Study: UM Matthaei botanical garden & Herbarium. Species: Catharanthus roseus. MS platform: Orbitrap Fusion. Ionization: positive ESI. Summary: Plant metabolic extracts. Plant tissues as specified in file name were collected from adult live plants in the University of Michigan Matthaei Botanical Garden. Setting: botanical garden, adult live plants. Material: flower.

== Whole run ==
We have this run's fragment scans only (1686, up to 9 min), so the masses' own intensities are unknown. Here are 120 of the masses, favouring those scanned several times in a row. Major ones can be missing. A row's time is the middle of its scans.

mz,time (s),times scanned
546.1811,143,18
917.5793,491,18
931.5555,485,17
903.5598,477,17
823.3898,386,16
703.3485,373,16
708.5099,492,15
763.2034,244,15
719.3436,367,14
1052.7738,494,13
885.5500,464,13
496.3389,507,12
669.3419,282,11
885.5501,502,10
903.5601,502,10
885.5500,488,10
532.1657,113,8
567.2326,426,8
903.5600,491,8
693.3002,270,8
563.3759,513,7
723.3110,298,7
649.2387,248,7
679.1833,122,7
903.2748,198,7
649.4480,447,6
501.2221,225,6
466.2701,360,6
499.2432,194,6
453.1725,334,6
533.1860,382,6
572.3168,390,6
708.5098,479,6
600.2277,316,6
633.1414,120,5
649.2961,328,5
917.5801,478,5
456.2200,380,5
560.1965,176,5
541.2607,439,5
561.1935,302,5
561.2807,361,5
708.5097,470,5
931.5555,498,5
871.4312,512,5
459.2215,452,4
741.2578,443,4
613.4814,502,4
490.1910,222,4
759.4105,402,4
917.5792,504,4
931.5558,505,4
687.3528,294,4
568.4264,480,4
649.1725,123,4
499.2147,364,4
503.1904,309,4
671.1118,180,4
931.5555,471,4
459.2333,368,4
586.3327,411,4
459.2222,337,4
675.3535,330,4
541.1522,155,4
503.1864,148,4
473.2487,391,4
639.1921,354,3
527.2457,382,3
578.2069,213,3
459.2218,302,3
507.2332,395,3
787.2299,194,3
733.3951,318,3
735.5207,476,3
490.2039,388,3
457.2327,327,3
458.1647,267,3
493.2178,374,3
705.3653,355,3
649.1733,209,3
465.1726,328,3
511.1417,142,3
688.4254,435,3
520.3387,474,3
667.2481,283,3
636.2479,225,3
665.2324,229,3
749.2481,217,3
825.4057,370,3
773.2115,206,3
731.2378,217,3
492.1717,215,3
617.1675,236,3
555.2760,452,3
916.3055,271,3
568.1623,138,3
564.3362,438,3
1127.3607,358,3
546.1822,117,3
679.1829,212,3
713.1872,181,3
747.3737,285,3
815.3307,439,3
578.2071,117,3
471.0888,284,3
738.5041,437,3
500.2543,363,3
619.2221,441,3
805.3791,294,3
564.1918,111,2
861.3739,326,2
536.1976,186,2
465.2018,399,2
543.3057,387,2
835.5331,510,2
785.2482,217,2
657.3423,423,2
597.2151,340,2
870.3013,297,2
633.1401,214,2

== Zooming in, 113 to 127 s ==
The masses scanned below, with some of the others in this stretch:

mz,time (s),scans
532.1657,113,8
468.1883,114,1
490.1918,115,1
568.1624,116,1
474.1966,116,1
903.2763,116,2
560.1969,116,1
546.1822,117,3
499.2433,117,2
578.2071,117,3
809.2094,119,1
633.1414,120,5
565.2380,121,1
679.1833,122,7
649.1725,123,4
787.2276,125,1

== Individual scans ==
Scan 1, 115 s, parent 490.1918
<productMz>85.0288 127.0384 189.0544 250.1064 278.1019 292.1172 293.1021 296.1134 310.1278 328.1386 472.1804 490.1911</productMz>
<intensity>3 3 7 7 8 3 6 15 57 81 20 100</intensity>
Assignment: The ion is C21H32NO12+.
Annotated peaks:
127.0384 = C6H7O3+
189.0544 = C11H9O3+
250.1064 = C13H16NO4+
278.1019 = C14H16NO5+
293.1021 = C15H17O6+ (loss of C6H15NO6)
296.1134 = C14H18NO6+ (loss of C7H14O6)
310.1278 = C15H20NO6+ (loss of C6H12O6)
328.1386 = C15H22NO7+ (loss of C6H10O5)
472.1804 = C21H30NO11+ (loss of H2O)
490.1911 = precursor

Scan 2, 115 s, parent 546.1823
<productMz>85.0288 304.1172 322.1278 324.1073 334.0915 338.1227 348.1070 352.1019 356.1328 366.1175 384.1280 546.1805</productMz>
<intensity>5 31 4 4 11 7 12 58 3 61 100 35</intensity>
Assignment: Level 4: C23H32NO14+.
Annotated peaks:
85.0288 = C4H5O2+
304.1172 = C16H18NO5+
322.1278 = C16H20NO6+
334.0915 = C16H16NO7+
338.1227 = C16H20NO7+
348.1070 = C17H18NO7+ (loss of C6H14O7)
352.1019 = C16H18NO8+ (loss of C7H14O6)
366.1175 = C17H20NO8+ (loss of C6H12O6)
384.1280 = C17H22NO9+ (loss of C6H10O5)
546.1805 = precursor

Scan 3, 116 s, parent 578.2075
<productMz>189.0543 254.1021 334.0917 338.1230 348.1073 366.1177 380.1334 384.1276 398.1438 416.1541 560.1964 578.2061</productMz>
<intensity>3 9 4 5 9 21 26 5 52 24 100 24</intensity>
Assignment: Ion formula probably C24H36NO15+.
Annotated peaks:
254.1021 = C12H16NO5+
338.1230 = C16H20NO7+
366.1177 = C17H20NO8+
380.1334 = C18H22NO8+ (loss of C6H14O7)
384.1276 = C17H22NO9+ (loss of C7H14O6)
398.1438 = C18H24NO9+ (loss of C6H12O6)
416.1541 = C18H26NO10+ (loss of C6H10O5)
560.1964 = C24H34NO14+ (loss of H2O)
578.2061 = precursor

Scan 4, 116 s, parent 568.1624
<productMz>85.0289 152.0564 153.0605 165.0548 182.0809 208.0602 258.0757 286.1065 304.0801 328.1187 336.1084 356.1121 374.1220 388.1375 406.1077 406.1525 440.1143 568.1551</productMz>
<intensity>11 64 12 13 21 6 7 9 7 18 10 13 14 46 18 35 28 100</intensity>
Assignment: Neutral losses: C6H10O5 to 406.1077. Small ions: 85.0289 C4H5O2+.

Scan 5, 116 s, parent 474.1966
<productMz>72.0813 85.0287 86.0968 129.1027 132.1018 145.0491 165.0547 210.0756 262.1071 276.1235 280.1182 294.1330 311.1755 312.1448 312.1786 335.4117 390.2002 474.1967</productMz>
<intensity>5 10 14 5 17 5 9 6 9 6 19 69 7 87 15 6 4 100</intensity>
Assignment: Ion C21H32NO11+, likely [M+H]+ of C21H31NO11; structure open.
Annotated peaks:
72.0813 = C4H10N+
85.0287 = C4H5O2+
86.0968 = C5H12N+
132.1018 = C6H14NO2+
145.0491 = C6H9O4+
165.0547 = C9H9O3+
210.0756 = C10H12NO4+
262.1071 = C14H16NO4+
276.1235 = C15H18NO4+ (loss of C6H14O7)
280.1182 = C14H18NO5+ (loss of C7H14O6)
294.1330 = C15H20NO5+ (loss of C6H12O6)
312.1448 = C15H22NO6+ (loss of C6H10O5)
474.1967 = precursor

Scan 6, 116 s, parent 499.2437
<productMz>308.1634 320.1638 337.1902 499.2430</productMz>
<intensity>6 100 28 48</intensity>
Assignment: Ion C27H35N2O7+, likely [M+H]+ of C27H34N2O7; structure open.
Annotated peaks:
308.1634 = C20H22NO2+ (loss of C7H13NO5)
320.1638 = C21H22NO2+ (loss of C6H13NO5)
337.1902 = C21H25N2O2+ (loss of C6H10O5)
499.2430 = precursor

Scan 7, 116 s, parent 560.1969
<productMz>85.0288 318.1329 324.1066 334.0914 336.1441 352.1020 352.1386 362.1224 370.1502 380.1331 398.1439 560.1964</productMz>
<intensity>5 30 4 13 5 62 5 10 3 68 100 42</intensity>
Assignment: Precursor ion composition C24H34NO14+; no structure assigned.
Annotated peaks:
85.0288 = C4H5O2+
318.1329 = C17H20NO5+
324.1066 = C15H18NO7+
334.0914 = C16H16NO7+
336.1441 = C17H22NO6+
352.1020 = C16H18NO8+
352.1386 = C17H22NO7+
362.1224 = C18H20NO7+ (loss of C6H14O7)
380.1331 = C18H22NO8+ (loss of C6H12O6)
398.1439 = C18H24NO9+ (loss of C6H10O5)
560.1964 = precursor

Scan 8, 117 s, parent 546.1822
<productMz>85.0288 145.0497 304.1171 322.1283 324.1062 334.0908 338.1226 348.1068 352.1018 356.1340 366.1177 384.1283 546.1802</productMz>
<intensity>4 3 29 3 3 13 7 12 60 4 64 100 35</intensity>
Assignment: Ion formula probably C23H32NO14+. This ion alone may not settle the call.
Annotated peaks:
85.0288 = C4H5O2+
304.1171 = C16H18NO5+
334.0908 = C16H16NO7+
338.1226 = C16H20NO7+
348.1068 = C17H18NO7+ (loss of C6H14O7)
352.1018 = C16H18NO8+ (loss of C7H14O6)
366.1177 = C17H20NO8+ (loss of C6H12O6)
384.1283 = C17H22NO9+ (loss of C6H10O5)
546.1802 = precursor

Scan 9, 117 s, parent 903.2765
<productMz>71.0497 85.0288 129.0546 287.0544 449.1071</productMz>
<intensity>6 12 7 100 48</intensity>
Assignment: Level 2: C39H50O24 | [M+H]+ | CC1OC(OCC2OC(Oc3c(-c4ccc(O)cc4)oc4cc(OC5OC(CO)C(O)C(O)C5OC5OC(C)C(O)C(O)C5O)cc(O)c4c3=O)C(O)C(O)C2O)C(O)C(O)C1O No standard was run, so an isomer is possible.
Annotated peaks:
85.0288 = C4H5O2+
129.0546 = C6H9O3+
287.0544 = C15H11O6+
449.1071 = C21H21O11+

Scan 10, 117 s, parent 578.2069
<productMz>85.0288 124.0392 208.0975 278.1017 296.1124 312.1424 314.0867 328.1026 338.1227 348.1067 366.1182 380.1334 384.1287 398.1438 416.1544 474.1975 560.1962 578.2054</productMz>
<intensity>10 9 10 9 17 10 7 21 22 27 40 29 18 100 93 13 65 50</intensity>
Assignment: Ion formula probably C24H36NO15+.
Annotated peaks:
85.0288 = C4H5O2+
124.0392 = C6H6NO2+
208.0975 = C11H14NO3+
278.1017 = C14H16NO5+
296.1124 = C14H18NO6+
312.1424 = C15H22NO6+
314.0867 = C13H16NO8+
328.1026 = C14H18NO8+
338.1227 = C16H20NO7+
348.1067 = C14H20O10+•
366.1182 = C17H20NO8+
380.1334 = C18H22NO8+ (loss of C6H14O7)
384.1287 = C17H22NO9+ (loss of C7H14O6)
398.1438 = C18H24NO9+ (loss of C6H12O6)
416.1544 = C18H26NO10+ (loss of C6H10O5)
474.1975 = C21H32NO11+ (loss of C3H4O4)
560.1962 = C24H34NO14+ (loss of H2O)
578.2054 = precursor

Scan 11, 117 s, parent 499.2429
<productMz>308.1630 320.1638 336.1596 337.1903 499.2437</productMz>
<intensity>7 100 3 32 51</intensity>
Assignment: Ion C27H35N2O7+, likely [M+H]+ of C27H34N2O7; structure open.
Annotated peaks:
308.1630 = C20H22NO2+ (loss of C7H13NO5)
320.1638 = C21H22NO2+ (loss of C6H13NO5)
337.1903 = C21H25N2O2+ (loss of C6H10O5)
499.2437 = precursor

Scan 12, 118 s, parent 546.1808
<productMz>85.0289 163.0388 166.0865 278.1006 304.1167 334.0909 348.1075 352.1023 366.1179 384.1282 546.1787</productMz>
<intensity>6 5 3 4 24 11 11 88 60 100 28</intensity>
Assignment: Neutral losses: C6H10O5 to 384.1282, C6H12O6 to 366.1179. Ranked ion formulas (unconfirmed): C23H32NO14+ 0.76. Assuming C23H32NO14+: fragment formulas: 384.1282 C17H22NO9+, 366.1179 C17H20NO8+, 352.1023 C16H18NO8+, 348.1075 C17H18NO7+, 334.0909 C16H16NO7+, 304.1167 C16H18NO5+, 163.0388 C9H7O3+, 85.0289 C4H5O2+.

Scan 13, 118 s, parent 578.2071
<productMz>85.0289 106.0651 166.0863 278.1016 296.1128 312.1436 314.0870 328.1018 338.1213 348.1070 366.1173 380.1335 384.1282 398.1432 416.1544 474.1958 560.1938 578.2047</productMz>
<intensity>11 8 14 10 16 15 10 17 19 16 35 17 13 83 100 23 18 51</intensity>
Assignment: Ion formula probably C24H36NO15+.
Annotated peaks:
85.0289 = C4H5O2+
106.0651 = C7H8N+
166.0863 = C9H12NO2+
278.1016 = C14H16NO5+
296.1128 = C14H18NO6+
312.1436 = C15H22NO6+
314.0870 = C13H16NO8+
328.1018 = C14H18NO8+
366.1173 = C17H20NO8+
380.1335 = C18H22NO8+ (loss of C6H14O7)
384.1282 = C17H22NO9+ (loss of C7H14O6)
398.1432 = C18H24NO9+ (loss of C6H12O6)
416.1544 = C18H26NO10+ (loss of C6H10O5)
474.1958 = C21H32NO11+ (loss of C3H4O4)
578.2047 = precursor

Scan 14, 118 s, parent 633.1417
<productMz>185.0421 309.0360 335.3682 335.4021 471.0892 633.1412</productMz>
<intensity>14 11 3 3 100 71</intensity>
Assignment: Likely kaempferol 3,7-di-O-glucoside, O=c1c(OC2OC(CO)C(O)C(O)C2O)c(-c2ccc(O)cc2)oc2cc(OC3OC(CO)C(O)C(O)C3O)cc(O)c12 or a close isomer (C27H30O16, [M+Na]+). Class: Flavonoids.
Annotated peaks:
185.0421 = C6H10NaO5+
309.0360 = C15H10NaO6+
471.0892 = C21H20NaO11+ (loss of C6H10O5)
633.1412 = precursor
Chance of each structure for C27H30O16 [M+Na]+:
kaempferol 3,7-di-O-glucoside, O=c1c(OC2OC(CO)C(O)C(O)C2O)c(-c2ccc(O)cc2)oc2cc(OC3OC(CO)C(O)C(O)C3O)cc(O)c12: 10%
Cyanidin-3,5-di-O-glucoside, [O-]c1cc(-c2[o+]c3cc(O)cc(OC4OC(CO)C(O)C(O)C4O)c3cc2OC2OC(CO)C(O)C(O)C2O)ccc1O: 10%
other: 80%

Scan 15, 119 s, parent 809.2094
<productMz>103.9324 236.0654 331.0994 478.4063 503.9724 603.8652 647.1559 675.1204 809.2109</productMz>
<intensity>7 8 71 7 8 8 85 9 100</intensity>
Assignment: Ion formula probably C34H42NaO21+. Class: Flavonoids.
Annotated peaks:
331.0994 = C12H20NaO9+
647.1559 = C28H32NaO16+ (loss of C6H10O5)
809.2109 = precursor
Chance of each structure for C34H42O21 [M+Na]+:
COc1ccc(-c2oc3cc(OC4OC(CO)C(O)C(O)C4O)cc(O)c3c(=O)c2OC2OC(COC3OC(C)C(O)C(O)C3O)C(O)C(O)C2O)cc1O: 20%
COc1cc(-c2oc3cc(OC4OC(COC5OC(C)C(O)C(O)C5O)C(O)C(O)C4O)cc(O)c3c(=O)c2OC2OC(CO)C(O)C(O)C2O)ccc1O: 8%
other: 72%

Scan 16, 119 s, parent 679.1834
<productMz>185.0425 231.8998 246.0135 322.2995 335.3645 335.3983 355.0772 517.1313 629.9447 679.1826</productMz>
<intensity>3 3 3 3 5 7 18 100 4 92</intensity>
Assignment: The ion is C29H36NaO17+.
Annotated peaks:
355.0772 = C17H16NaO7+
517.1313 = C23H26NaO12+ (loss of C6H10O5)
679.1826 = precursor

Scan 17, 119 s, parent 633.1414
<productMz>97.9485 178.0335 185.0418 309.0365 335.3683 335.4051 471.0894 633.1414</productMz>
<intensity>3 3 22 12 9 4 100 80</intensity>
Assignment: Likely kaempferol 3,7-di-O-glucoside, O=c1c(OC2OC(CO)C(O)C(O)C2O)c(-c2ccc(O)cc2)oc2cc(OC3OC(CO)C(O)C(O)C3O)cc(O)c12 or a close isomer (C27H30O16, [M+Na]+). Class: Flavonoids.
Annotated peaks:
185.0418 = C6H10NaO5+
309.0365 = C15H10NaO6+
471.0894 = C21H20NaO11+ (loss of C6H10O5)
633.1414 = precursor
Chance of each structure for C27H30O16 [M+Na]+:
kaempferol 3,7-di-O-glucoside, O=c1c(OC2OC(CO)C(O)C(O)C2O)c(-c2ccc(O)cc2)oc2cc(OC3OC(CO)C(O)C(O)C3O)cc(O)c12: 10%
Cyanidin-3,5-di-O-glucoside, [O-]c1cc(-c2[o+]c3cc(O)cc(OC4OC(CO)C(O)C(O)C4O)c3cc2OC2OC(CO)C(O)C(O)C2O)ccc1O: 10%
other: 80%

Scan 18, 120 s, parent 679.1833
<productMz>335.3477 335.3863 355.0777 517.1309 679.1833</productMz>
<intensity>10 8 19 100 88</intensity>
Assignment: The ion is C29H36NaO17+.
Annotated peaks:
355.0777 = C17H16NaO7+
517.1309 = C23H26NaO12+ (loss of C6H10O5)
679.1833 = precursor
Chance of each structure for C29H36O17 [M+Na]+:
COc1cc(C2Oc3cc(O)cc(OC4OC(CO)C(O)C(O)C4O)c3C=C2OC2OC(CO)C(O)C(O)C2O)cc(OC)c1O: 7%
COc1cc(C2=C(OC3OC(CO)C(O)C(O)C3O)C=C3C(OC4OC(CO)C(O)C(O)C4O)=CC(O)=CC3O2)cc(OC)c1O: 4%
other: 89%

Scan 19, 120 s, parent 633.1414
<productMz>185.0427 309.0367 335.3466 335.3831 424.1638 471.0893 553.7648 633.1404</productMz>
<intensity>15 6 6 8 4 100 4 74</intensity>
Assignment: Likely kaempferol 3,7-di-O-glucoside, O=c1c(OC2OC(CO)C(O)C(O)C2O)c(-c2ccc(O)cc2)oc2cc(OC3OC(CO)C(O)C(O)C3O)cc(O)c12 or a close isomer (C27H30O16, [M+Na]+). Class: Flavonoids.
Annotated peaks:
185.0427 = C6H10NaO5+
309.0367 = C15H10NaO6+
471.0893 = C21H20NaO11+ (loss of C6H10O5)
633.1404 = precursor
Chance of each structure for C27H30O16 [M+Na]+:
kaempferol 3,7-di-O-glucoside, O=c1c(OC2OC(CO)C(O)C(O)C2O)c(-c2ccc(O)cc2)oc2cc(OC3OC(CO)C(O)C(O)C3O)cc(O)c12: 10%
Cyanidin-3,5-di-O-glucoside, [O-]c1cc(-c2[o+]c3cc(O)cc(OC4OC(CO)C(O)C(O)C4O)c3cc2OC2OC(CO)C(O)C(O)C2O)ccc1O: 10%
other: 80%

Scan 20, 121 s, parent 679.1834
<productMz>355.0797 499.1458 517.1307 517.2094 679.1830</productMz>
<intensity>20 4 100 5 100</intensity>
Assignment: The ion is C29H36NaO17+.
Annotated peaks:
355.0797 = C17H16NaO7+
499.1458 = C22H27O13+ (loss of C7H9NaO4)
517.1307 = C23H26NaO12+ (loss of C6H10O5)
679.1830 = precursor
Chance of each structure for C29H36O17 [M+Na]+:
COc1cc(C2Oc3cc(O)cc(OC4OC(CO)C(O)C(O)C4O)c3C=C2OC2OC(CO)C(O)C(O)C2O)cc(OC)c1O: 8%
COc1cc(C2=C(OC3OC(CO)C(O)C(O)C3O)C=C3C(OC4OC(CO)C(O)C(O)C4O)=CC(O)=CC3O2)cc(OC)c1O: 3%
other: 89%

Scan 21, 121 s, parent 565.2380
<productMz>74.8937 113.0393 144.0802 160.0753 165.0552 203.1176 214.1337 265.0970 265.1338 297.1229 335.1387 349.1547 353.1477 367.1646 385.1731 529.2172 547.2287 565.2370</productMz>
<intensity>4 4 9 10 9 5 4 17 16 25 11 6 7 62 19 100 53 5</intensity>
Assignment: Ion formula probably C27H37N2O11+.
Annotated peaks:
144.0802 = C10H10N+
160.0753 = C10H10NO+
165.0552 = C9H9O3+
203.1176 = C12H15N2O+
265.0970 = C16H13N2O2+
265.1338 = C17H17N2O+
297.1229 = C17H17N2O3+
353.1477 = C20H21N2O4+
367.1646 = C21H23N2O4+ (loss of C6H14O7)
385.1731 = C18H27NO8+•
529.2172 = C27H33N2O9+ (loss of 2 H2O)
547.2287 = C27H35N2O10+ (loss of H2O)
565.2370 = precursor

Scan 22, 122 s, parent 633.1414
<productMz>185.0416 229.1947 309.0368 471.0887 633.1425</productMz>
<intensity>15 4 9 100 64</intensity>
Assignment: Likely kaempferol 3,7-di-O-glucoside, O=c1c(OC2OC(CO)C(O)C(O)C2O)c(-c2ccc(O)cc2)oc2cc(OC3OC(CO)C(O)C(O)C3O)cc(O)c12 or a close isomer (C27H30O16, [M+Na]+).
Annotated peaks:
185.0416 = C6H10NaO5+
309.0368 = C15H10NaO6+
471.0887 = C21H20NaO11+ (loss of C6H10O5)
633.1425 = precursor
Chance of each structure for C27H30O16 [M+Na]+:
kaempferol 3,7-di-O-glucoside, O=c1c(OC2OC(CO)C(O)C(O)C2O)c(-c2ccc(O)cc2)oc2cc(OC3OC(CO)C(O)C(O)C3O)cc(O)c12: 10%
Cyanidin-3,5-di-O-glucoside, [O-]c1cc(-c2[o+]c3cc(O)cc(OC4OC(CO)C(O)C(O)C4O)c3cc2OC2OC(CO)C(O)C(O)C2O)ccc1O: 10%
other: 80%

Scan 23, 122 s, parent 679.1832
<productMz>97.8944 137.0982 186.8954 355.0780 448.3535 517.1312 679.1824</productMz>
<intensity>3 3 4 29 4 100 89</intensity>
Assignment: Ion formula probably C29H36NaO17+.
Annotated peaks:
355.0780 = C17H16NaO7+
517.1312 = C23H26NaO12+ (loss of C6H10O5)
679.1824 = precursor
Chance of each structure for C29H36O17 [M+Na]+:
COc1cc(C2Oc3cc(O)cc(OC4OC(CO)C(O)C(O)C4O)c3C=C2OC2OC(CO)C(O)C(O)C2O)cc(OC)c1O: 12%
COc1cc(C2=C(OC3OC(CO)C(O)C(O)C3O)C=C3C(OC4OC(CO)C(O)C(O)C4O)=CC(O)=CC3O2)cc(OC)c1O: 4%
other: 84%

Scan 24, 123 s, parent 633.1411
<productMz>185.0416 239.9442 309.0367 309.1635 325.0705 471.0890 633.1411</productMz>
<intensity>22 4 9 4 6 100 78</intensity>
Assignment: Likely kaempferol 3,7-di-O-glucoside, O=c1c(OC2OC(CO)C(O)C(O)C2O)c(-c2ccc(O)cc2)oc2cc(OC3OC(CO)C(O)C(O)C3O)cc(O)c12 or a close isomer (C27H30O16, [M+Na]+). Class: Flavonoids.
Annotated peaks:
185.0416 = C6H10NaO5+
309.0367 = C15H10NaO6+
325.0705 = C18H13O6+
471.0890 = C21H20NaO11+ (loss of C6H10O5)
633.1411 = precursor
Chance of each structure for C27H30O16 [M+Na]+:
kaempferol 3,7-di-O-glucoside, O=c1c(OC2OC(CO)C(O)C(O)C2O)c(-c2ccc(O)cc2)oc2cc(OC3OC(CO)C(O)C(O)C3O)cc(O)c12: 10%
Cyanidin-3,5-di-O-glucoside, [O-]c1cc(-c2[o+]c3cc(O)cc(OC4OC(CO)C(O)C(O)C4O)c3cc2OC2OC(CO)C(O)C(O)C2O)ccc1O: 10%
other: 80%

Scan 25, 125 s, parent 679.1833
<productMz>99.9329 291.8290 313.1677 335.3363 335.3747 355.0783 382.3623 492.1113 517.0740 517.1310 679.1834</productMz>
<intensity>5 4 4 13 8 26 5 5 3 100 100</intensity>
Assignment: Ion C29H36NaO17+, likely [M+Na]+ of C29H36O17; structure open.
Annotated peaks:
355.0783 = C17H16NaO7+
517.1310 = C23H26NaO12+ (loss of C6H10O5)
679.1834 = precursor
Chance of each structure for C29H36O17 [M+Na]+:
COc1cc(C2Oc3cc(O)cc(OC4OC(CO)C(O)C(O)C4O)c3C=C2OC2OC(CO)C(O)C(O)C2O)cc(OC)c1O: 19%
COc1cc(C2Oc3cc(OC4OC(CO)C(O)C(O)C4O)cc(O)c3C=C2OC2OC(CO)C(O)C(O)C2O)cc(OC)c1O: 5%
other: 76%

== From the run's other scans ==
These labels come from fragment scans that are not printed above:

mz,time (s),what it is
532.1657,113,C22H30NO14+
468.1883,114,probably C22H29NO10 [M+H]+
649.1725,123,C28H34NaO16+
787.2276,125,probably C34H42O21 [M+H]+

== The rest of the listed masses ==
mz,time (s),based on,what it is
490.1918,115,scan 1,C21H32NO12+
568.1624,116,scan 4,unknown
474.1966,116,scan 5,probably C21H31NO11 [M+H]+
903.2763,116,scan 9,"putatively CC1OC(OCC2OC(Oc3c(-c4ccc(O)cc4)oc4cc(OC5OC(CO)C(O)C(O)C5OC5OC(C)C(O)C(O)C5O)cc(O)c4c3=O)C(O)C(O)C2O)C(O)C(O)C1O or an isomer, C39H50O24 [M+H]+"
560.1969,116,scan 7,C24H34NO14+
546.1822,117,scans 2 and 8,C23H32NO14+
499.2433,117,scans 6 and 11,probably C27H34N2O7 [M+H]+
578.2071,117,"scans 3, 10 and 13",tentatively C24H36NO15+
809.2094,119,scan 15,tentatively C34H42NaO21+
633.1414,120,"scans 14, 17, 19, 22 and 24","likely kaempferol 3,7-di-O-glucoside or an isomer, C27H30O16 [M+Na]+"
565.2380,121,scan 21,tentatively C27H37N2O11+
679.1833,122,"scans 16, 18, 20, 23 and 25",probably C29H36O17 [M+Na]+